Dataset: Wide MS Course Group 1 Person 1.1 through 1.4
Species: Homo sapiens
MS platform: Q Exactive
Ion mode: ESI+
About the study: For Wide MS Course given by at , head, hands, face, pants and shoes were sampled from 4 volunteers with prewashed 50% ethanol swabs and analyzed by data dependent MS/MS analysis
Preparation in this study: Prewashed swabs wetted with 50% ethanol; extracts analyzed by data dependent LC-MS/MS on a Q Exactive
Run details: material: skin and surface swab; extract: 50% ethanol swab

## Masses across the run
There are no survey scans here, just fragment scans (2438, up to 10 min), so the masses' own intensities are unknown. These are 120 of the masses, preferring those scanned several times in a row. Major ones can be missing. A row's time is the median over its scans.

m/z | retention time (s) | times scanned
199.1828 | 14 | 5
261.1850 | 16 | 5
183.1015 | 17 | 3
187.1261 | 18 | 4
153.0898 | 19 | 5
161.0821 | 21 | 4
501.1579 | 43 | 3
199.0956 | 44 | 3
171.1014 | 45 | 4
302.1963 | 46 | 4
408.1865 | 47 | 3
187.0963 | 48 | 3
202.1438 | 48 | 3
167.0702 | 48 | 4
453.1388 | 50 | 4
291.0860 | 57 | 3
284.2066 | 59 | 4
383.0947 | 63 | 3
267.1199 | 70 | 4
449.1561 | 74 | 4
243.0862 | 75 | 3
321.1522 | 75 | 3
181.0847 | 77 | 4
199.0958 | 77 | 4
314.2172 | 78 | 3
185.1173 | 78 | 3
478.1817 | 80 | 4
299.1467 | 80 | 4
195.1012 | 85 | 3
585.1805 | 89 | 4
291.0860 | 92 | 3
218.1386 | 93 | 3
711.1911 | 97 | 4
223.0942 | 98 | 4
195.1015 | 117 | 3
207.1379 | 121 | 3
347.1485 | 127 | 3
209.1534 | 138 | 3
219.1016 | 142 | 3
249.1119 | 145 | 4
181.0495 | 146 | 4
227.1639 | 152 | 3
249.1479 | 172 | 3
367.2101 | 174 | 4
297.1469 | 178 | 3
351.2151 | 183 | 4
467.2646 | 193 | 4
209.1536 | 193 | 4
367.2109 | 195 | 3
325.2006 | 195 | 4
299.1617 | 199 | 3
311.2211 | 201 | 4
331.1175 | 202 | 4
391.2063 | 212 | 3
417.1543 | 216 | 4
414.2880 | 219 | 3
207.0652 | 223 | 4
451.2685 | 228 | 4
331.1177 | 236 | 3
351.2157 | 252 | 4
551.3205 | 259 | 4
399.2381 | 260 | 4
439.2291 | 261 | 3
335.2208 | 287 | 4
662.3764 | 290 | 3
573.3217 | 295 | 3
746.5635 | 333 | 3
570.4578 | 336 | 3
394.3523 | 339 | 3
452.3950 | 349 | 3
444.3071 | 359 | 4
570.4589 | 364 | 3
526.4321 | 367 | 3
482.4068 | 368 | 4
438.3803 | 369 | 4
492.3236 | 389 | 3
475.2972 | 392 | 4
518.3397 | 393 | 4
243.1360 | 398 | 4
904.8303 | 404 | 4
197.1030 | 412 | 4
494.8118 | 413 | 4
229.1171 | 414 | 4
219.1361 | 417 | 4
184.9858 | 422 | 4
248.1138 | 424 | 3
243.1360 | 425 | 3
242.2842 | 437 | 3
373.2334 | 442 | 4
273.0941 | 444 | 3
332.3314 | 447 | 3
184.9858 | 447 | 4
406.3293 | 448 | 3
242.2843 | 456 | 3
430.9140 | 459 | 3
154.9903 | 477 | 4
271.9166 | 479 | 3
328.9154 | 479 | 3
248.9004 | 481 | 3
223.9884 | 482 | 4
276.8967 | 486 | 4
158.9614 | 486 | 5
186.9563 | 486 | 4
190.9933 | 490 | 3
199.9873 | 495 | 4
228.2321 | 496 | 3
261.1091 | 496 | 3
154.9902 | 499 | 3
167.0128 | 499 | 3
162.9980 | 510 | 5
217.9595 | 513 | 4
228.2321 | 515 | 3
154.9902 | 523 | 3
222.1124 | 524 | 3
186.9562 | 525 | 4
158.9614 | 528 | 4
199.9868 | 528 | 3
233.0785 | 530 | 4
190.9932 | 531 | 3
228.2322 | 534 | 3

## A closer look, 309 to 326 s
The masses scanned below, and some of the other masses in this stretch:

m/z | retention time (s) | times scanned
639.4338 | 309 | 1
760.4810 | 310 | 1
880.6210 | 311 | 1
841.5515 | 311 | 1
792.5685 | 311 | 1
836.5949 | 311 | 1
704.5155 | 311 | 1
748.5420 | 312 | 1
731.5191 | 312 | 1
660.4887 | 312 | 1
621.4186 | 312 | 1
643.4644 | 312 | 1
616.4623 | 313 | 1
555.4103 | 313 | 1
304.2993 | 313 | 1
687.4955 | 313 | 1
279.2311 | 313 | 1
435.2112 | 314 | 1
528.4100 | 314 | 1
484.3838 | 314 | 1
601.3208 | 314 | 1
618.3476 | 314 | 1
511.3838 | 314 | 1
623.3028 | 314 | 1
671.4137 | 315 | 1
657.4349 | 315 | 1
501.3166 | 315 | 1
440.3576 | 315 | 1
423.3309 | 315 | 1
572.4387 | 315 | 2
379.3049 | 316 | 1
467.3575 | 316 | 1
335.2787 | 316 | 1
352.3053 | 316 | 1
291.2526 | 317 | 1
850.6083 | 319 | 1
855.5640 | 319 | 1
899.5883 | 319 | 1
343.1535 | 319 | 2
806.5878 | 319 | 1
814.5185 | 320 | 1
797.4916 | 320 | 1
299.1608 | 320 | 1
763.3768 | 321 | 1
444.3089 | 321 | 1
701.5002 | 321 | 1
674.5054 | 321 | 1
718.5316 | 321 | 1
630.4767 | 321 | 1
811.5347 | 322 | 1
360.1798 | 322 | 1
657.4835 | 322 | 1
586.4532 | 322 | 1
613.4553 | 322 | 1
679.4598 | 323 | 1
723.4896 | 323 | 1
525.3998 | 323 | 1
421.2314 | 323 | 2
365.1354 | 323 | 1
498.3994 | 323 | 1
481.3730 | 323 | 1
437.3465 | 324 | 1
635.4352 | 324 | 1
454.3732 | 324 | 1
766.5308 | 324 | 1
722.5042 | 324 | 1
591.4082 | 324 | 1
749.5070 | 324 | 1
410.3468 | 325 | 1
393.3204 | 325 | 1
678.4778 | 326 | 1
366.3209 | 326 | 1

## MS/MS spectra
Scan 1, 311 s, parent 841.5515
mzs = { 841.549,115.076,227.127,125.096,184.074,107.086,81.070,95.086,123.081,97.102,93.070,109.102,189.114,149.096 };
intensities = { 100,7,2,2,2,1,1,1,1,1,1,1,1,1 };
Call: [M+Na]+ of C40H82O16; a weak lead is CCCCCCCCCCOCCOCCOCCOCCOCCOCCOCCOCCOCCOCCOCCOCCOCCOCCOCCO or something close to it. (p = 0.52) Class: Organooxygen compounds. This ion alone may not settle the call.

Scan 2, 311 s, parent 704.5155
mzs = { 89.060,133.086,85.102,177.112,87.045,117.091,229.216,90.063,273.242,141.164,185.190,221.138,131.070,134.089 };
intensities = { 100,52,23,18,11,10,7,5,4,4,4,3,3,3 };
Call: Assigned product ions: 133.086 C6H13O3+, 89.060 C4H9O2+. [M+NH4]+ of C34H70O13; a weak lead is CCCCCCCCCCOCCOCCOCCOCCOCCOCCOCCOCCOCCOCCOCCOCCO or something close to it. (p = 0.54) Class: Organooxygen compounds.

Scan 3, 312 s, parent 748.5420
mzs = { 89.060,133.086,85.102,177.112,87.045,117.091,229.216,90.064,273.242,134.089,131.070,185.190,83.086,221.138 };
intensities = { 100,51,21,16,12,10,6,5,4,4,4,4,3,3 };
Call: [M+NH4]+ of C36H74O14; a weak lead is CCCCCCCCCCOCCOCCOCCOCCOCCOCCOCCOCCOCCOCCOCCOCCOCCO or something close to it. (p = 0.53) Class: Organooxygen compounds. This scan alone may not settle the call.

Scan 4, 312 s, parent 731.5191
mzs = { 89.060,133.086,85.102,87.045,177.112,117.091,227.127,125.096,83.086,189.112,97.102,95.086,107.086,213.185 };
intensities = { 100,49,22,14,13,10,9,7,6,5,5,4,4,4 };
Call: By mass alone: 117.091 C6H13O2+, 89.060 C4H9O2+, 87.045 C4H7O2+, 85.102 C6H13+, 83.086 C6H11+. Commonly read as 89.060 (polyethylene glycol unit), though other structures fit. Ranked ion formulas (unconfirmed): C40H76O9P+ 0.23. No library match.

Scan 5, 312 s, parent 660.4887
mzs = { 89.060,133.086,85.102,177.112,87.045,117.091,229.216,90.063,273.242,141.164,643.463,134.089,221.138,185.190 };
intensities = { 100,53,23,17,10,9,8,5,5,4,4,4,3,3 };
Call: [M+NH4]+ of C32H66O12; a weak lead is CCCCCCCCCCOCCOCCOCCOCCOCCOCCOCCOCCOCCOCCOCCO or something close to it. (p = 0.59)

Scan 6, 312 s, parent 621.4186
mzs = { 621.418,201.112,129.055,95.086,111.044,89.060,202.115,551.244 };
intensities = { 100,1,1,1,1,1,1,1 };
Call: [M+Na]+ of C30H62O11; a weak lead is CCCCCCCCCCOCCOCCOCCOCCOCCOCCOCCOCCOCCOCCO or something close to it. (p = 0.54) Class: Organooxygen compounds. This ion alone may not settle the call.

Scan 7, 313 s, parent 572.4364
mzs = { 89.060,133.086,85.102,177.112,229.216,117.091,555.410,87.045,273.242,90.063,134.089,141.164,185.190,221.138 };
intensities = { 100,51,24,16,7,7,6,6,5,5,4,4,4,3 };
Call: [M+NH4]+ of C28H58O10; a weak lead is CCCCCCCCCCOCCOCCOCCOCCOCCOCCOCCOCCOCCO or something close to it. (p = 0.52) Class: Organooxygen compounds.

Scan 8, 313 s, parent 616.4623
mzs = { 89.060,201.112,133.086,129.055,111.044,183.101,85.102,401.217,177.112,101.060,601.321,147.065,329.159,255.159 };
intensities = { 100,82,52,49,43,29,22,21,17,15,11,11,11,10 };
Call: Elutes with scan 6, and together they fit one molecule, C30H62O11, as [M+Na]+ there and [M+NH4]+ here. [M+NH4]+ of C30H62O11; a weak lead is CCCCCCCCCCOCCOCCOCCOCCOCCOCCOCCOCCOCCOCCO or something close to it. (p = 0.56) Class: Organooxygen compounds. This scan alone may not settle the call.

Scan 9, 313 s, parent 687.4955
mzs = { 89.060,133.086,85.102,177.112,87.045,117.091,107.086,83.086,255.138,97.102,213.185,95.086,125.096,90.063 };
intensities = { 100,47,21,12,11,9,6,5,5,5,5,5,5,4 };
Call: By mass alone: 117.091 C6H13O2+, 107.086 C8H11+, 89.060 C4H9O2+, 87.045 C4H7O2+, 85.102 C6H13+. Commonly read as 89.060 (polyethylene glycol unit), though other structures fit. Ranked ion formulas (unconfirmed): C38H72O8P+ 0.71. The first would be C38H71O8P as [M+H]+. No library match.

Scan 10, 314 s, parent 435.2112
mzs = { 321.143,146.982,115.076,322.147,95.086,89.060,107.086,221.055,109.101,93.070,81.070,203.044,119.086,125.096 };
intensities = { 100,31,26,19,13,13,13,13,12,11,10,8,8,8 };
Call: By mass alone: 115.076 C6H11O2+, 109.101 C8H13+, 107.086 C8H11+, 95.086 C7H11+, 89.060 C4H9O2+. No formula scored well. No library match.

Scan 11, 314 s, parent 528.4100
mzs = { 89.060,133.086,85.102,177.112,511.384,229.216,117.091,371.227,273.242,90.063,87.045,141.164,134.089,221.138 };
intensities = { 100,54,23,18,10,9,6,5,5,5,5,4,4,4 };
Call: [M+NH4]+ of C26H54O9; a weak lead is CCCCCCCCCCOCCOCCOCCOCCOCCOCCOCCOCCO or something close to it. (p = 0.69)

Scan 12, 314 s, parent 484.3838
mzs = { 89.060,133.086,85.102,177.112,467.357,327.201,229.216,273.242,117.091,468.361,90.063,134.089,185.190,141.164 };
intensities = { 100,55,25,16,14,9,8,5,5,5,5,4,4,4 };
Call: Losses from the precursor: NH3 to 467.357. Assigned ions: 133.086 C6H13O3+, 89.060 C4H9O2+, 85.102 C6H13+. [M+NH4]+ of C24H50O8; a weak lead is CCCCCCCCCCOCCOCCOCCOCCOCCOCCOCCO or something close to it. (p = 0.66) Class: Organooxygen compounds.

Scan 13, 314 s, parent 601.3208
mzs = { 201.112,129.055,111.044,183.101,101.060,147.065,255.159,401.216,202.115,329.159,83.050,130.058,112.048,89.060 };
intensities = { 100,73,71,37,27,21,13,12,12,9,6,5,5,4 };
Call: Likely (AA-BD)3 cyclic, O=C1CCCCC(=O)OCCCCOC(=O)CCCCC(=O)OCCCCOC(=O)CCCCC(=O)OCCCCO1 (C30H48O12, [M+H]+). (p = 0.81). Class: Carboxylic acids and derivatives.
Ranked candidates for C30H48O12 [M+H]+:
  81% (AA-BD)3 cyclic, O=C1CCCCC(=O)OCCCCOC(=O)CCCCC(=O)OCCCCOC(=O)CCCCC(=O)OCCCCO1
  19% other

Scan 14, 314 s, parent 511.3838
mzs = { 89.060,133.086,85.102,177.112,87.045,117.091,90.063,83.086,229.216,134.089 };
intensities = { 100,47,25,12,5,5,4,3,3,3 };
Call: Appears at about the same time as scan 11, and together they fit one molecule, C26H54O9, as [M+NH4]+ there and [M+H]+ here. Assigned product ions: 177.112 C8H17O4+, 133.086 C6H13O3+, 117.091 C6H13O2+, 89.060 C4H9O2+, 87.045 C4H7O2+, 85.102 C6H13+. [M+H]+ of C26H54O9; a weak lead is CCCCCCCCCCOCCOCCOCCOCCOCCOCCOCCOCCO or something close to it. (p = 0.61) Class: Organooxygen compounds.

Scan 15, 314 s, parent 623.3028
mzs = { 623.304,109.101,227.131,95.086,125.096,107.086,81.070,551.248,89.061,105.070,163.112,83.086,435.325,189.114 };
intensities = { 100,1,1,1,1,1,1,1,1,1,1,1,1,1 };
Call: Appears at about the same time as scan 13, and together they fit one molecule, C30H48O12, as [M+H]+ there and [M+Na]+ here. Likely (AA-BD)3 cyclic, O=C1CCCCC(=O)OCCCCOC(=O)CCCCC(=O)OCCCCOC(=O)CCCCC(=O)OCCCCO1 (C30H48O12, [M+Na]+). (p = 0.75) Class: Carboxylic acids and derivatives. This ion alone may not settle the call.

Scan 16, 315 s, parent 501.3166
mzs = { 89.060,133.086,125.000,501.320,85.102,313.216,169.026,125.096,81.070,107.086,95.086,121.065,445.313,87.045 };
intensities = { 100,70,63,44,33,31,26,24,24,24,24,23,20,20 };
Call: By mass alone: 107.086 C8H11+, 95.086 C7H11+, 89.060 C4H9O2+, 85.102 C6H13+, 81.070 C6H9+. Commonly read as 89.060 (polyethylene glycol unit), though other structures fit. No formula scored well. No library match.

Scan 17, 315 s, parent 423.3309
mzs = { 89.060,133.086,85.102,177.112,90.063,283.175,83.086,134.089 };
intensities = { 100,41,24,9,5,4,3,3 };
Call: Fragments: 133.086 C6H13O3+, 89.060 C4H9O2+, 85.102 C6H13+. [M+H]+ of C22H46O7; a weak lead is CCCCCCCCCCOCCOCCOCCOCCOCCOCCO or something close to it. (p = 0.63) Class: Organooxygen compounds.

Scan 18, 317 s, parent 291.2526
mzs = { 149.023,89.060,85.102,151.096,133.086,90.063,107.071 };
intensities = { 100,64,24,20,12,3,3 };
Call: Peaks explained: 151.096 C6H15O4+, 85.102 C6H13+. C16H35O4+; most likely C16H34O4 as [M+H]+. No structure assigned. (p = 0.97). Class: Organooxygen compounds.
Ranked candidates for C16H34O4 [M+H]+:
  22% 2-[2-(2-decoxyethoxy)ethoxy]ethanol, CCCCCCCCCCOCCOCCOCCO
  3% 2-[2-(2-decan-2-yloxyethoxy)ethoxy]ethanol, CCCCCCCCC(C)OCCOCCOCCO
  75% other

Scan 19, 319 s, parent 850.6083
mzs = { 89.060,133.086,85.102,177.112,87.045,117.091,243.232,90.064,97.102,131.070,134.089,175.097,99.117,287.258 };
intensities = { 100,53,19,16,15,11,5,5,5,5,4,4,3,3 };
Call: [M+NH4]+ of C41H84O16; a weak lead is CCCCCCCCCCCOCCOCCOCCOCCOCCOCCOCCOCCOCCOCCOCCOCCOCCOCCOCCO or something close to it. (p = 0.52).
Ranked candidates for C41H84O16 [M+NH4]+:
  40% CCCCCCCCCCCOCCOCCOCCOCCOCCOCCOCCOCCOCCOCCOCCOCCOCCOCCOCCO
  60% other

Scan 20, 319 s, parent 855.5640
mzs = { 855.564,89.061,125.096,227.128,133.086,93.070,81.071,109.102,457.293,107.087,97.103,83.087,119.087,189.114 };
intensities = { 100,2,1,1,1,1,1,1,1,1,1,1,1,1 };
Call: Appears at about the same time as scan 19, and together they fit one molecule, C41H84O16, as [M+NH4]+ there and [M+Na]+ here. That would make the ion C41H84NaO16+.

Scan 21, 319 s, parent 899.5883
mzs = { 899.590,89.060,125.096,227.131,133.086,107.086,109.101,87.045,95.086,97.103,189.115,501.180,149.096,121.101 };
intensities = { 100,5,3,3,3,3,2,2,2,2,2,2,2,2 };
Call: By mass alone: 133.086 C6H13O3+, 109.101 C8H13+, 107.086 C8H11+, 89.060 C4H9O2+, 87.045 C4H7O2+. Commonly read as 133.086 (polyethylene glycol unit), 89.060 (polyethylene glycol unit), though other structures fit. No formula scored well. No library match.

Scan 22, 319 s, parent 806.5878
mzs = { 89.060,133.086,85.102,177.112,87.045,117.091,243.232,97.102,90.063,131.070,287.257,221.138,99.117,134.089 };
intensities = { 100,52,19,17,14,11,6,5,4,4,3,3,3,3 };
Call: Fragments: 177.112 C8H17O4+, 133.086 C6H13O3+, 89.060 C4H9O2+, 85.102 C6H13+. [M+NH4]+ of C39H80O15; a weak lead is CCCCCCCCCCCOCCOCCOCCOCCOCCOCCOCCOCCOCCOCCOCCOCCOCCOCCO or something close to it. (p = 0.51)

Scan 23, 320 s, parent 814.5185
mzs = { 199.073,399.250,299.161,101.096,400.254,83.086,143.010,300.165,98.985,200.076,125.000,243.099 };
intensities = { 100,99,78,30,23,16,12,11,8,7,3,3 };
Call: Likely Tri(butoxyethyl)phosphate, CCCCOCCOP(=O)(OCCOCCCC)OCCOCCCC or a close isomer (C18H39O7P, [2M+NH4]+). This ion alone may not settle the call. (p = 0.74)

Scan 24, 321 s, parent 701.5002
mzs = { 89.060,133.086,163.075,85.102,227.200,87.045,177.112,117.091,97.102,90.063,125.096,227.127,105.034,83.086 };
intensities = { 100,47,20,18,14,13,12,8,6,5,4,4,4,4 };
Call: Assigned product ions: 133.086 C6H13O3+, 89.060 C4H9O2+. Tentative composition C35H73O13+. (p = 0.56).
Ranked candidates for C35H72O13 [M+H]+:
  40% CCCCCCCCCCCOCCOCCOCCOCCOCCOCCOCCOCCOCCOCCOCCOCCO
  60% other

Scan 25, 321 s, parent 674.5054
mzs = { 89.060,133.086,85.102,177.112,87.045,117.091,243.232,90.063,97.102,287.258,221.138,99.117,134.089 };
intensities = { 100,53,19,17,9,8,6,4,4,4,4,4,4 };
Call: Assigned ions: 177.112 C8H17O4+, 133.086 C6H13O3+, 117.091 C6H13O2+, 89.060 C4H9O2+, 87.045 C4H7O2+, 85.102 C6H13+. [M+NH4]+ of C33H68O12; a weak lead is CCCCCCCCCCCOCCOCCOCCOCCOCCOCCOCCOCCOCCOCCOCCO or something close to it. (p = 0.62)

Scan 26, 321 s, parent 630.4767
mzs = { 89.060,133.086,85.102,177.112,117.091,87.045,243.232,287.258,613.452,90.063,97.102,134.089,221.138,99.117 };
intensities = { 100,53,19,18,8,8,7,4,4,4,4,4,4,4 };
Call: Assigned ions: 177.112 C8H17O4+, 133.086 C6H13O3+, 117.091 C6H13O2+, 89.060 C4H9O2+, 87.045 C4H7O2+, 85.102 C6H13+. [M+NH4]+ of C31H64O11; a weak lead is CCCCCCCCCCCOCCOCCOCCOCCOCCOCCOCCOCCOCCOCCO or something close to it. (p = 0.58) Class: Organooxygen compounds.

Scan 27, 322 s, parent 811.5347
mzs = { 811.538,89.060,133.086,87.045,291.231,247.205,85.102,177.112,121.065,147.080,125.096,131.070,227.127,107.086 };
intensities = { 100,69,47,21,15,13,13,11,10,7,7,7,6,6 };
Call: C39H80NaO15+; most likely C39H80O15 as [M+Na]+. No structure assigned. This ion alone may not settle the call. (p = 0.72)

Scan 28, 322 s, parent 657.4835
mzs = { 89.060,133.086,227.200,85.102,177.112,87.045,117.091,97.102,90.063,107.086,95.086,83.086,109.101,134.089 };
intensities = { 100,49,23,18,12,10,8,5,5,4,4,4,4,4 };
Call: By mass alone: 117.091 C6H13O2+, 89.060 C4H9O2+, 87.045 C4H7O2+, 85.102 C6H13+. Commonly read as 89.060 (polyethylene glycol unit), though other structures fit. No formula scored well. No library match.

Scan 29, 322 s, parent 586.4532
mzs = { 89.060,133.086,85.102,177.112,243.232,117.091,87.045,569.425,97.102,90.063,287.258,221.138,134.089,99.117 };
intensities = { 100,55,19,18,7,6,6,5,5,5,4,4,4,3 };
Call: [M+NH4]+ of C29H60O10; a weak lead is CCCCCCCCCCCOCCOCCOCCOCCOCCOCCOCCOCCOCCO or something close to it. (p = 0.60) Class: Organooxygen compounds.

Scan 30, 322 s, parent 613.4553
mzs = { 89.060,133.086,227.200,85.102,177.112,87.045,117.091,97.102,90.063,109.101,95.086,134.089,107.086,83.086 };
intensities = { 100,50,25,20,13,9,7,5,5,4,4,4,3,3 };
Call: Assigned ions: 227.200 C14H27O2+, 133.086 C6H13O3+, 89.060 C4H9O2+. [M+H]+ of C31H64O11; a weak lead is CCCCCCCCCCCOCCOCCOCCOCCOCCOCCOCCOCCOCCOCCO or something close to it. (p = 0.57)

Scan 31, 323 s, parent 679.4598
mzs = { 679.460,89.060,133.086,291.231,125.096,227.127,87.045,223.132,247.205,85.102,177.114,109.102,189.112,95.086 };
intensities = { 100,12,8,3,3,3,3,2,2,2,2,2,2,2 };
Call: Elutes with scan 25, and together they fit one molecule, C33H68O12, as [M+NH4]+ there and [M+Na]+ here. [M+Na]+ of C33H68O12; a weak lead is CCCCCCCCCCCOCCOCCOCCOCCOCCOCCOCCOCCOCCOCCOCCO or something close to it. This ion alone may not settle the call. (p = 0.56)

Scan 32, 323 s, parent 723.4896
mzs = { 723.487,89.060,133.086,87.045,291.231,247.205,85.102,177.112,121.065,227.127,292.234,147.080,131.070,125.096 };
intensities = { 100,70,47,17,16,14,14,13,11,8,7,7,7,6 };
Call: By mass alone: 121.065 C8H9O+, 89.060 C4H9O2+, 87.045 C4H7O2+, 85.102 C6H13+. Commonly read as 89.060 (polyethylene glycol unit), though other structures fit. No formula scored well. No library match.

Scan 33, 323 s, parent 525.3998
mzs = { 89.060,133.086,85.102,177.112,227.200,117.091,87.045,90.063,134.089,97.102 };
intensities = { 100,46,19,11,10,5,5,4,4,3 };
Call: Tentative composition C27H57O9+. (p = 0.76) Class: Organooxygen compounds.

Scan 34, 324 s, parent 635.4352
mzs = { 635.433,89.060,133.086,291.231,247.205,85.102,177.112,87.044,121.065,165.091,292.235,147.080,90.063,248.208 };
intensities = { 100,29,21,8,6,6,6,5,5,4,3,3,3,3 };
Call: Appears at about the same time as scan 30, and together they fit one molecule, C31H64O11, as [M+H]+ there and [M+Na]+ here. Going by this scan only: Tentative composition C33H63O11+. This ion alone may not settle the call. (p = 0.85)

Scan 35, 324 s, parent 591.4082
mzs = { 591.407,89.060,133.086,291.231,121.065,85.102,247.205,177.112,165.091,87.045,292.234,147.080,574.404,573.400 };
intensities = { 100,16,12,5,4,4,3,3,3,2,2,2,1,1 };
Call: Appears at about the same time as scan 29, and the two masses fit one molecule, C29H60O10, as [M+NH4]+ there and [M+Na]+ here. That would make the ion C29H60NaO10+.

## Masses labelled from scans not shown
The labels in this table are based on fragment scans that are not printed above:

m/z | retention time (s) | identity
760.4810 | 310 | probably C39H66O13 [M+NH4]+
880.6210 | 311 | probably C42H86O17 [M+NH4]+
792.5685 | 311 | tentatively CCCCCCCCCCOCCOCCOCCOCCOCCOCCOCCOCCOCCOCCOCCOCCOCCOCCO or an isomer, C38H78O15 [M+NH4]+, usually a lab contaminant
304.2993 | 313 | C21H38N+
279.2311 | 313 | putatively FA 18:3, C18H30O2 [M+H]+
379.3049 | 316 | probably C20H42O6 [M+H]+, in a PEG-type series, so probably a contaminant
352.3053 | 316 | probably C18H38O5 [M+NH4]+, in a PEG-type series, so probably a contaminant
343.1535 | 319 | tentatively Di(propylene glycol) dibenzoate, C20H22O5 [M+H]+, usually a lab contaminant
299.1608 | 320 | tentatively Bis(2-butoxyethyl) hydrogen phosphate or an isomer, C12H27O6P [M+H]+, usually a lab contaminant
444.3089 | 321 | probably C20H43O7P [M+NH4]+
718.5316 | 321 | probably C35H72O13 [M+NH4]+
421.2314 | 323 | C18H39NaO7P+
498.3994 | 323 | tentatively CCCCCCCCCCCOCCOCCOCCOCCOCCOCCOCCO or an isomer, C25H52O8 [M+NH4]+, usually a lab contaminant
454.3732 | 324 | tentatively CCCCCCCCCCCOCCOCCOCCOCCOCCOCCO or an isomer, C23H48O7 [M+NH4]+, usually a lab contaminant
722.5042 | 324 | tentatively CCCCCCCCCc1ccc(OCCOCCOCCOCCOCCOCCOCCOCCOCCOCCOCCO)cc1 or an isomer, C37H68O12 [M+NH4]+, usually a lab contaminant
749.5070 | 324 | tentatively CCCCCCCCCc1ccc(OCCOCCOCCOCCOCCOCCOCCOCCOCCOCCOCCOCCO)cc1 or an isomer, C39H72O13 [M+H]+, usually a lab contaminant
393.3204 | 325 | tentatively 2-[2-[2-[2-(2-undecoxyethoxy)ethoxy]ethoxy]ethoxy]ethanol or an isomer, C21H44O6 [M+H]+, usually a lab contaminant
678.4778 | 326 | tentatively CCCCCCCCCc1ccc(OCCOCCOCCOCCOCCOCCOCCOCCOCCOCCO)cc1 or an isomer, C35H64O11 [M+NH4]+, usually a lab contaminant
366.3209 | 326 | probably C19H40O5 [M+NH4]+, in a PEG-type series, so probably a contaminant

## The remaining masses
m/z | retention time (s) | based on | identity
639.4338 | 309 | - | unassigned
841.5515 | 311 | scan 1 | tentatively CCCCCCCCCCOCCOCCOCCOCCOCCOCCOCCOCCOCCOCCOCCOCCOCCOCCOCCO or an isomer, C40H82O16 [M+Na]+, usually a lab contaminant
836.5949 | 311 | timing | probably [M+NH4]+ of the molecule that gives 841.5515 (C40H82O16), usually a lab contaminant
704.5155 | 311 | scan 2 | tentatively CCCCCCCCCCOCCOCCOCCOCCOCCOCCOCCOCCOCCOCCOCCOCCO or an isomer, C34H70O13 [M+NH4]+, usually a lab contaminant
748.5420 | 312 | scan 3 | tentatively CCCCCCCCCCOCCOCCOCCOCCOCCOCCOCCOCCOCCOCCOCCOCCOCCO or an isomer, C36H74O14 [M+NH4]+, usually a lab contaminant
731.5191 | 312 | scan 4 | unassigned
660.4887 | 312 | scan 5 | tentatively CCCCCCCCCCOCCOCCOCCOCCOCCOCCOCCOCCOCCOCCOCCO or an isomer, C32H66O12 [M+NH4]+, usually a lab contaminant
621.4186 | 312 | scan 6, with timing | probably [M+Na]+ of the molecule that gives 616.4623 (tentatively CCCCCCCCCCOCCOCCOCCOCCOCCOCCOCCOCCOCCOCCO or an isomer), usually a lab contaminant
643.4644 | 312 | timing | probably [M+H]+ of the molecule that gives 660.4887 (tentatively CCCCCCCCCCOCCOCCOCCOCCOCCOCCOCCOCCOCCOCCOCCO or an isomer), usually a lab contaminant
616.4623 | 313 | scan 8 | tentatively CCCCCCCCCCOCCOCCOCCOCCOCCOCCOCCOCCOCCOCCO or an isomer, C30H62O11 [M+NH4]+, usually a lab contaminant
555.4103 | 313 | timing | probably [M+H]+ of the molecule that gives 572.4387 (tentatively CCCCCCCCCCOCCOCCOCCOCCOCCOCCOCCOCCOCCO or an isomer), usually a lab contaminant
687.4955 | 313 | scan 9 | unassigned
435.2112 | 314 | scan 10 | unassigned
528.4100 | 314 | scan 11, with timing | probably [M+NH4]+ of the molecule that gives 511.3838 (tentatively CCCCCCCCCCOCCOCCOCCOCCOCCOCCOCCOCCO or an isomer), usually a lab contaminant
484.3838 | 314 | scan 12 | tentatively CCCCCCCCCCOCCOCCOCCOCCOCCOCCOCCO or an isomer, C24H50O8 [M+NH4]+, usually a lab contaminant
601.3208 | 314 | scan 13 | likely (AA-BD)3 cyclic, C30H48O12 [M+H]+, usually a lab contaminant
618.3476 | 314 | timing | probably [M+NH4]+ of the molecule that gives 601.3208 (likely (AA-BD)3 cyclic), usually a lab contaminant
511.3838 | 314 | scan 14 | tentatively CCCCCCCCCCOCCOCCOCCOCCOCCOCCOCCOCCO or an isomer, C26H54O9 [M+H]+, usually a lab contaminant
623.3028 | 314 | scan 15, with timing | probably [M+Na]+ of the molecule that gives 601.3208 (likely (AA-BD)3 cyclic), usually a lab contaminant
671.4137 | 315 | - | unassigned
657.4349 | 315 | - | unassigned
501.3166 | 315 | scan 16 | unassigned
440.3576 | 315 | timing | probably [M+NH4]+ of the molecule that gives 423.3309 (tentatively CCCCCCCCCCOCCOCCOCCOCCOCCOCCO or an isomer), usually a lab contaminant
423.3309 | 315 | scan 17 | tentatively CCCCCCCCCCOCCOCCOCCOCCOCCOCCO or an isomer, C22H46O7 [M+H]+, usually a lab contaminant
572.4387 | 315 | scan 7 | tentatively CCCCCCCCCCOCCOCCOCCOCCOCCOCCOCCOCCOCCO or an isomer, C28H58O10 [M+NH4]+, usually a lab contaminant
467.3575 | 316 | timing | probably [M+H]+ of the molecule that gives 484.3838 (tentatively CCCCCCCCCCOCCOCCOCCOCCOCCOCCOCCO or an isomer), usually a lab contaminant
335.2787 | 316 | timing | probably [M+H]+ of the molecule that gives 352.3053 (C18H38O5), in a PEG-type series, so probably a contaminant
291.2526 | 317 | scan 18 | probably C16H34O4 [M+H]+, in a PEG-type series, so probably a contaminant
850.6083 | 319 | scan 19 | tentatively CCCCCCCCCCCOCCOCCOCCOCCOCCOCCOCCOCCOCCOCCOCCOCCOCCOCCOCCO or an isomer, C41H84O16 [M+NH4]+, usually a lab contaminant
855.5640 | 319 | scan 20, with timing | probably [M+Na]+ of the molecule that gives 850.6083 (C41H84O16), usually a lab contaminant
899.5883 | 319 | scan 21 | unassigned
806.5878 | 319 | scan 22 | tentatively CCCCCCCCCCCOCCOCCOCCOCCOCCOCCOCCOCCOCCOCCOCCOCCOCCOCCO or an isomer, C39H80O15 [M+NH4]+, usually a lab contaminant
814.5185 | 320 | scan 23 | likely Tri(butoxyethyl)phosphate or an isomer, C18H39O7P [2M+NH4]+, usually a lab contaminant
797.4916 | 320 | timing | probably [2M+H]+ of the molecule that gives 814.5185 (likely Tri(butoxyethyl)phosphate or an isomer), usually a lab contaminant
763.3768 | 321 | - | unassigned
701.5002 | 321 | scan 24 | tentatively C35H73O13+
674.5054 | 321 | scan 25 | tentatively CCCCCCCCCCCOCCOCCOCCOCCOCCOCCOCCOCCOCCOCCOCCO or an isomer, C33H68O12 [M+NH4]+, usually a lab contaminant
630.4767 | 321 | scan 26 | tentatively CCCCCCCCCCCOCCOCCOCCOCCOCCOCCOCCOCCOCCOCCO or an isomer, C31H64O11 [M+NH4]+, usually a lab contaminant
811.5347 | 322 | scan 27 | probably C39H80O15 [M+Na]+
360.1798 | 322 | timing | probably [M+NH4]+ of the molecule that gives 343.1535 (tentatively Di(propylene glycol) dibenzoate), usually a lab contaminant
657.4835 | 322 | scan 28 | unassigned
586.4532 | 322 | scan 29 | tentatively CCCCCCCCCCCOCCOCCOCCOCCOCCOCCOCCOCCOCCO or an isomer, C29H60O10 [M+NH4]+, usually a lab contaminant
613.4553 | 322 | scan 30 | tentatively CCCCCCCCCCCOCCOCCOCCOCCOCCOCCOCCOCCOCCOCCO or an isomer, C31H64O11 [M+H]+, usually a lab contaminant
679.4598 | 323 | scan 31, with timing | probably [M+Na]+ of the molecule that gives 674.5054 (C33H68O12), usually a lab contaminant
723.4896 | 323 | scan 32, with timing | probably [M+Na]+ of the molecule that gives 718.5316 (C35H72O13)
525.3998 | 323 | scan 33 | tentatively C27H57O9+, in a PEG-type series, so probably a contaminant
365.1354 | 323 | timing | probably [M+Na]+ of the molecule that gives 343.1535 (tentatively Di(propylene glycol) dibenzoate), usually a lab contaminant
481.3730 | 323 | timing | probably [M+H]+ of the molecule that gives 498.3994 (tentatively CCCCCCCCCCCOCCOCCOCCOCCOCCOCCOCCO or an isomer), usually a lab contaminant
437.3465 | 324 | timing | probably [M+H]+ of the molecule that gives 454.3732 (tentatively CCCCCCCCCCCOCCOCCOCCOCCOCCOCCO or an isomer), usually a lab contaminant
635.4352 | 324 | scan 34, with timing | tentatively C33H63O11+, though it may just be [M+Na]+ of the molecule that gives 613.4553 (tentatively CCCCCCCCCCCOCCOCCOCCOCCOCCOCCOCCOCCOCCOCCO or an isomer), usually a lab contaminant
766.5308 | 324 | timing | probably [M+NH4]+ of the molecule that gives 749.5070 (C39H72O13), usually a lab contaminant
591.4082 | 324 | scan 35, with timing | probably [M+Na]+ of the molecule that gives 586.4532 (tentatively CCCCCCCCCCCOCCOCCOCCOCCOCCOCCOCCOCCOCCO or an isomer), usually a lab contaminant
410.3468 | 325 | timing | probably [M+NH4]+ of the molecule that gives 393.3204 (C21H44O6), usually a lab contaminant

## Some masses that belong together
- At 311 s, 2 masses probably come from one molecule, tentatively CCCCCCCCCCOCCOCCOCCOCCOCCOCCOCCOCCOCCOCCOCCOCCOCCOCCOCCO or an isomer (C40H82O16), usually a lab contaminant: 841.5515 [M+Na]+ and 836.5949 [M+NH4]+.
- At 312 s, 2 masses probably come from one molecule, tentatively CCCCCCCCCCOCCOCCOCCOCCOCCOCCOCCOCCOCCOCCOCCO or an isomer (C32H66O12), usually a lab contaminant: 660.4887 [M+NH4]+ and 643.4644 [M+H]+.
- At 313 s, 2 masses probably come from one molecule, tentatively CCCCCCCCCCOCCOCCOCCOCCOCCOCCOCCOCCOCCOCCO or an isomer (C30H62O11), usually a lab contaminant: 616.4623 [M+NH4]+ and 621.4186 [M+Na]+.
- At 314 s, 2 masses probably come from one molecule, tentatively CCCCCCCCCCOCCOCCOCCOCCOCCOCCOCCO or an isomer (C24H50O8), usually a lab contaminant: 484.3838 [M+NH4]+ and 467.3575 [M+H]+.
- At 314 s, 3 masses probably come from one molecule, likely (AA-BD)3 cyclic (C30H48O12), usually a lab contaminant: 601.3208 [M+H]+, 623.3028 [M+Na]+ and 618.3476 [M+NH4]+.
- At 314 s, 2 masses probably come from one molecule, tentatively CCCCCCCCCCOCCOCCOCCOCCOCCOCCOCCOCCO or an isomer (C26H54O9), usually a lab contaminant: 511.3838 [M+H]+ and 528.4100 [M+NH4]+.
- At 315 s, 2 masses probably come from one molecule, tentatively CCCCCCCCCCOCCOCCOCCOCCOCCOCCO or an isomer (C22H46O7), usually a lab contaminant: 423.3309 [M+H]+ and 440.3576 [M+NH4]+.
- At 315 s, 2 masses probably come from one molecule, tentatively CCCCCCCCCCOCCOCCOCCOCCOCCOCCOCCOCCOCCO or an isomer (C28H58O10), usually a lab contaminant: 572.4387 [M+NH4]+ and 555.4103 [M+H]+.
- At 316 s, 2 masses probably come from one molecule, C18H38O5, in a PEG-type series, so probably a contaminant: 352.3053 [M+NH4]+ and 335.2787 [M+H]+.
- At 319 s, 2 masses probably come from one molecule, tentatively CCCCCCCCCCCOCCOCCOCCOCCOCCOCCOCCOCCOCCOCCOCCOCCOCCOCCOCCO or an isomer (C41H84O16), usually a lab contaminant: 850.6083 [M+NH4]+ and 855.5640 [M+Na]+.
- At 319 s, 3 masses probably come from one molecule, tentatively Di(propylene glycol) dibenzoate (C20H22O5), usually a lab contaminant: 343.1535 [M+H]+, 365.1354 [M+Na]+ and 360.1798 [M+NH4]+.
- At 320 s, 2 masses probably come from one molecule, likely Tri(butoxyethyl)phosphate or an isomer (C18H39O7P), usually a lab contaminant: 814.5185 [2M+NH4]+ and 797.4916 [2M+H]+.
- At 321 s, 2 masses probably come from one molecule, tentatively CCCCCCCCCCCOCCOCCOCCOCCOCCOCCOCCOCCOCCOCCOCCO or an isomer (C33H68O12), usually a lab contaminant: 674.5054 [M+NH4]+ and 679.4598 [M+Na]+.
- At 321 s, 2 masses probably come from one molecule, C35H72O13: 718.5316 [M+NH4]+ and 723.4896 [M+Na]+.
- At 322 s, 2 masses probably come from one molecule, tentatively CCCCCCCCCCCOCCOCCOCCOCCOCCOCCOCCOCCOCCO or an isomer (C29H60O10), usually a lab contaminant: 586.4532 [M+NH4]+ and 591.4082 [M+Na]+.
- At 323 s, 2 masses probably come from one molecule, tentatively CCCCCCCCCCCOCCOCCOCCOCCOCCOCCOCCO or an isomer (C25H52O8), usually a lab contaminant: 498.3994 [M+NH4]+ and 481.3730 [M+H]+.
- At 324 s, 2 masses probably come from one molecule, tentatively CCCCCCCCCCCOCCOCCOCCOCCOCCOCCO or an isomer (C23H48O7), usually a lab contaminant: 454.3732 [M+NH4]+ and 437.3465 [M+H]+.
- At 324 s, 2 masses probably come from one molecule, tentatively CCCCCCCCCc1ccc(OCCOCCOCCOCCOCCOCCOCCOCCOCCOCCOCCOCCO)cc1 or an isomer (C39H72O13), usually a lab contaminant: 749.5070 [M+H]+ and 766.5308 [M+NH4]+.
- At 325 s, 2 masses probably come from one molecule, tentatively 2-[2-[2-[2-(2-undecoxyethoxy)ethoxy]ethoxy]ethoxy]ethanol or an isomer (C21H44O6), usually a lab contaminant: 393.3204 [M+H]+ and 410.3468 [M+NH4]+.